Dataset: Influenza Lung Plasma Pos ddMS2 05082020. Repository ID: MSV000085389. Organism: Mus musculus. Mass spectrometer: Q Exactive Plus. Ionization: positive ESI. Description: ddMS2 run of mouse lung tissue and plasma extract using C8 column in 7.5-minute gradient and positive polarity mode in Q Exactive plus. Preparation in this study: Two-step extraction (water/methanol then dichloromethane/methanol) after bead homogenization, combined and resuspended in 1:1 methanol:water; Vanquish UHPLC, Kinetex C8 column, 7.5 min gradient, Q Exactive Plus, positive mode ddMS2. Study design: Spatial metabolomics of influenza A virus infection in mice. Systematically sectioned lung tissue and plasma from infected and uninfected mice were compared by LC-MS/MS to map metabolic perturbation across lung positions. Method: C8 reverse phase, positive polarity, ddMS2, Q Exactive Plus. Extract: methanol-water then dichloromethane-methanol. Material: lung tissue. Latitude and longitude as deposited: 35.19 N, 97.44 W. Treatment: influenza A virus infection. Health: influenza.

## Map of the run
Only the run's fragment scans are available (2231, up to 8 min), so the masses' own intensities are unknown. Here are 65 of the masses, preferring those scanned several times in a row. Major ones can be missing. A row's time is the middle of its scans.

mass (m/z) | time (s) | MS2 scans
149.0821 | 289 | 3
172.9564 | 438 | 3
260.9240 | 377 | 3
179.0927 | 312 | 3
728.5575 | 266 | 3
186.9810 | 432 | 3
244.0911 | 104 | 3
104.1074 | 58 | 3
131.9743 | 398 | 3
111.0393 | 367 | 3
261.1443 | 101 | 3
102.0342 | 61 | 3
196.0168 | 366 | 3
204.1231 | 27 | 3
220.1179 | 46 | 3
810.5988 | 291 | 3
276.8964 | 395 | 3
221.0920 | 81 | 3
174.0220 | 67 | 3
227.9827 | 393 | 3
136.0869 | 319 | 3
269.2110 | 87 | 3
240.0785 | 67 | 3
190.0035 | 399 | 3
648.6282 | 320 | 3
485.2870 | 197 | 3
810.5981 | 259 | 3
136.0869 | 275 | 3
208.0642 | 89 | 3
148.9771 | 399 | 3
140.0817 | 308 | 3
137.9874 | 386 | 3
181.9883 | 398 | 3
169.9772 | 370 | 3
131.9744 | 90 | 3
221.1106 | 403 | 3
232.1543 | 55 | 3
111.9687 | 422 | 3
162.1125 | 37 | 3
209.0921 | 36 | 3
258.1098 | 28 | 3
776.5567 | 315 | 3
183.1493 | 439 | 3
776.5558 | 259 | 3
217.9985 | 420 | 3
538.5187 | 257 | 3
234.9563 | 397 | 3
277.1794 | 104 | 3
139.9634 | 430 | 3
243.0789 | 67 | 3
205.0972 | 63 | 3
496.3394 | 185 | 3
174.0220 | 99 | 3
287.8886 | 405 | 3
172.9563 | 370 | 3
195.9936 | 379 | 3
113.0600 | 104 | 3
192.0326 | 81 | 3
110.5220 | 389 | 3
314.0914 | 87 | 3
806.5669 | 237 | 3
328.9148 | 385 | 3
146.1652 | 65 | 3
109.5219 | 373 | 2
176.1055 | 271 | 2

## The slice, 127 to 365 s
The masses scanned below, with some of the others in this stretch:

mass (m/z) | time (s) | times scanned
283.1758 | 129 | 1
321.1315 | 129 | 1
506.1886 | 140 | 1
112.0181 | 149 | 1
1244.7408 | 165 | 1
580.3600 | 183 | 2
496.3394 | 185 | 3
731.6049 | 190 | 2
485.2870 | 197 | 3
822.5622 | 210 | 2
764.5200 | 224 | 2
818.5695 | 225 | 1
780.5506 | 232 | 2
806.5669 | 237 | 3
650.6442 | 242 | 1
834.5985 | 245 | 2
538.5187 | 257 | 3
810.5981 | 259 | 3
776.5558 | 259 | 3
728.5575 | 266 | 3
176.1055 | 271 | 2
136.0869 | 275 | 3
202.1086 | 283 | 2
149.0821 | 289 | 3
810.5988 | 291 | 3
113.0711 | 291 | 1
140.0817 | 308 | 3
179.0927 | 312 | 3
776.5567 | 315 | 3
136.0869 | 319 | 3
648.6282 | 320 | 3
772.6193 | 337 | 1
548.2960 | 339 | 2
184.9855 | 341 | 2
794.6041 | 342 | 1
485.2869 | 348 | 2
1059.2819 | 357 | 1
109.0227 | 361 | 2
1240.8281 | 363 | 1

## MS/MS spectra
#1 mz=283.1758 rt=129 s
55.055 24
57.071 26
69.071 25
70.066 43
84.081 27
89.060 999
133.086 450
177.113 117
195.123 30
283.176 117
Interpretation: Neutral formula C12H26O7 ([M+H]+); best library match Hexaethylene glycol, SMILES OCCOCCOCCOCCOCCOCCO.
Peak assignments:
89.060 C4H9O2+ (loss of C8H18O5)
133.086 C6H13O3+ (loss of C6H14O4)
177.113 C8H17O4+ (loss of C4H10O3)
195.123 C8H19O5+ (loss of C4H8O2)
283.176 C12H27O7+ precursor

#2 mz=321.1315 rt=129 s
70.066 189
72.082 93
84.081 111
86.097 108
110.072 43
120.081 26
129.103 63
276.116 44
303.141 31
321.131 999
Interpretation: Comes out with scan 1, and the two masses fit one molecule, C12H26O7, as [M+H]+ there and [M+K]+ here. Without that clue: Fragments with one fitting formula: 129.103 C6H13N2O+, 120.081 C8H10N+, 110.072 C5H8N3+, 86.097 C5H12N+, 84.081 C5H10N+, 72.082 C4H10N+, 70.066 C4H8N+. Commonly read as 110.072 (histidine immonium), 86.097 (leucine or isoleucine immonium), 84.081 (lysine or pipecolate immonium), though other structures fit.

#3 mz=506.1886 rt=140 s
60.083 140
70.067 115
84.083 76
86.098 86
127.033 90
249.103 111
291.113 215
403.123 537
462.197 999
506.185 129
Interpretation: Not annotated.

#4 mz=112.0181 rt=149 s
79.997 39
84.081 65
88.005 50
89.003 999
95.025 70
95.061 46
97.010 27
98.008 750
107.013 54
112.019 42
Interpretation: Unassigned.

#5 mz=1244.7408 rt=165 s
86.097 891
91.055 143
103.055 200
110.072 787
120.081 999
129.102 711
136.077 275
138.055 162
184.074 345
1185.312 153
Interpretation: Fragments with one fitting formula: 136.077 C8H10NO+, 120.081 C8H10N+, 110.072 C5H8N3+, 103.055 C8H7+, 91.055 C7H7+, 86.097 C5H12N+. Commonly read as 136.077 (tyrosine immonium), 120.081 (phenylalanine immonium), 110.072 (histidine immonium), though other structures fit.

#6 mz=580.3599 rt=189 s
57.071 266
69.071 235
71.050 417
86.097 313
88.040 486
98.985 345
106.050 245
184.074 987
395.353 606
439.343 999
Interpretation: Best ion formula, uncertain: C28H55NO9P+. (p = 0.52). Class: Glycerophospholipids.
Peak assignments:
57.071 C4H9+
69.071 C5H9+
71.050 C4H7O+
86.097 C5H12N+
88.040 C3H6NO2+
98.985 H4O4P+
106.050 C3H8NO3+
184.074 C5H15NO4P+
395.353 C25H47O3+ (loss of C3H8NO6P)
439.343 C26H47O5+ (loss of C2H8NO4P)

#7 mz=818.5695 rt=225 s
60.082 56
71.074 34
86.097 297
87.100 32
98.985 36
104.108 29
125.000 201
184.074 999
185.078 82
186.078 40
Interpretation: Best ion formula, uncertain: C45H82NNaO8P+. Another ion of the same compound would help confirm this. (p = 0.89).
Peak assignments:
60.082 C3H10N+
86.097 C5H12N+

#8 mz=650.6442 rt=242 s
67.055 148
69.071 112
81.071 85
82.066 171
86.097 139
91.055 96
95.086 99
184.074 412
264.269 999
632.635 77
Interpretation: Fragments with one fitting formula: 95.086 C7H11+, 91.055 C7H7+, 86.097 C5H12N+, 82.066 C5H8N+, 81.071 C6H9+, 69.071 C5H9+, 67.055 C5H7+.

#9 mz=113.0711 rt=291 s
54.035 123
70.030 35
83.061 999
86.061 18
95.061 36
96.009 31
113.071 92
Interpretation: C5H9N2O+; most likely C5H8N2O as [M+H]+. No structure assigned. (p = 0.85).
Peak assignments:
54.035 C3H4N+ (loss of C2H5NO)
83.061 C4H7N2+ (loss of CH2O)
113.071 C5H9N2O+ precursor

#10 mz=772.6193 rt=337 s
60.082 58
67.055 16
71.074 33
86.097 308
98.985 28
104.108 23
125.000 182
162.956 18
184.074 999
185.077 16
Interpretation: Lipid: PC O-36:2 (C44H86NO7P, [M+H]+).
Peak assignments:
60.082 C3H10N+
86.097 C5H12N+
125.000 C2H6O4P+
184.074 C5H15NO4P+

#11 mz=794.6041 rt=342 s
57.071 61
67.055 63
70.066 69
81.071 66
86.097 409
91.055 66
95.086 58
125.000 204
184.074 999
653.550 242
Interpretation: Appears at about the same time as scan 10, and the two masses fit one molecule, C44H86NO7P, as [M+H]+ there and [M+Na]+ here. So this ion is probably C44H86NNaO7P+.
Peak assignments:
57.071 C4H9+
67.055 C5H7+
70.066 C4H8N+
81.071 C6H9+
86.097 C5H12N+
91.055 C7H7+
95.086 C7H11+

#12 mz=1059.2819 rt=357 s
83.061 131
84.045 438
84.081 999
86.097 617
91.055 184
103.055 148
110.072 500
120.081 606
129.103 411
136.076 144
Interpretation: Fragments with one fitting formula: 120.081 C8H10N+, 110.072 C5H8N3+, 103.055 C8H7+, 91.055 C7H7+, 86.097 C5H12N+, 84.081 C5H10N+, 84.045 C4H6NO+, 83.061 C4H7N2+. Commonly read as 120.081 (phenylalanine immonium), 110.072 (histidine immonium), 91.055 (benzyl or tropylium), though other structures fit.

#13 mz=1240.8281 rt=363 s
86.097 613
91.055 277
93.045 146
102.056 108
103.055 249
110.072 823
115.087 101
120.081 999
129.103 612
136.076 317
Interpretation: Fragments with one fitting formula: 120.081 C8H10N+, 115.087 C5H11N2O+, 110.072 C5H8N3+, 103.055 C8H7+, 102.056 C4H8NO2+, 93.045 C5H5N2+, 91.055 C7H7+, 86.097 C5H12N+. Commonly read as 120.081 (phenylalanine immonium), 110.072 (histidine immonium), 91.055 (benzyl or tropylium), though other structures fit.

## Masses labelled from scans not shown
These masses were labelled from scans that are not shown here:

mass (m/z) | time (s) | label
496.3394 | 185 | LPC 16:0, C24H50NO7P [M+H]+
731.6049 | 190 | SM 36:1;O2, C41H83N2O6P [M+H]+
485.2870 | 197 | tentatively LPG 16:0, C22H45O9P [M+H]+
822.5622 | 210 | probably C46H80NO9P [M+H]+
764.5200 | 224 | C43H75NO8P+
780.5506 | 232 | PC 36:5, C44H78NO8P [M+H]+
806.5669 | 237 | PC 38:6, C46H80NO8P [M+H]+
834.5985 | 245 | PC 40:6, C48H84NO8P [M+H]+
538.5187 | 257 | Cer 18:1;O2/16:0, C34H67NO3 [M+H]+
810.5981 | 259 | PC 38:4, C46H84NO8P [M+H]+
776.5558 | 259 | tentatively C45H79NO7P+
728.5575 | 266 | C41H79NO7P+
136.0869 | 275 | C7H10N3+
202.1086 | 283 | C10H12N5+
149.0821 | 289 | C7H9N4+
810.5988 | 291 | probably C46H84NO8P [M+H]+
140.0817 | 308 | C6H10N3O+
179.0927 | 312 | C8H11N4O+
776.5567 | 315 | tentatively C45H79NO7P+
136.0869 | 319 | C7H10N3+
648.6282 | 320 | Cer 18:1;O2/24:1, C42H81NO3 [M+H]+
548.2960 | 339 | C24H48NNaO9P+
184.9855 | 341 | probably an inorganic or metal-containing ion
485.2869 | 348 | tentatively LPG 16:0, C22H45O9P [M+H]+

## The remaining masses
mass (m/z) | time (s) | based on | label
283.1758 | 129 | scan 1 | putatively Hexaethylene glycol, C12H26O7 [M+H]+, usually a lab contaminant
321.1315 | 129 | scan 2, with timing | probably [M+K]+ of the molecule that gives 283.1758 (putatively Hexaethylene glycol), usually a lab contaminant
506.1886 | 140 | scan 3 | unknown
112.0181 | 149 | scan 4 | unknown
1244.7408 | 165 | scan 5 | unknown
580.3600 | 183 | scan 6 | tentatively C28H55NO9P+
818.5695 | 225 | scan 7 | tentatively C45H82NNaO8P+
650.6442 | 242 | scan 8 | unknown
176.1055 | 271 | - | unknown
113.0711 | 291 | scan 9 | probably C5H8N2O [M+H]+
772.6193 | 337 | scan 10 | PC O-36:2, C44H86NO7P [M+H]+
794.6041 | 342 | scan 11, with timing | probably [M+Na]+ of the molecule that gives 772.6193 (PC O-36:2)
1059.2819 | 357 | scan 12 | unknown
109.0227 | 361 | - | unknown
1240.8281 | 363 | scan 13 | unknown

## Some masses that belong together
- At 129 s, 2 masses probably come from one molecule, putatively Hexaethylene glycol (C12H26O7), usually a lab contaminant: 283.1758 [M+H]+ and 321.1315 [M+K]+.
- At 337 s, 2 masses probably come from one molecule, PC O-36:2 (C44H86NO7P): 772.6193 [M+H]+ and 794.6041 [M+Na]+.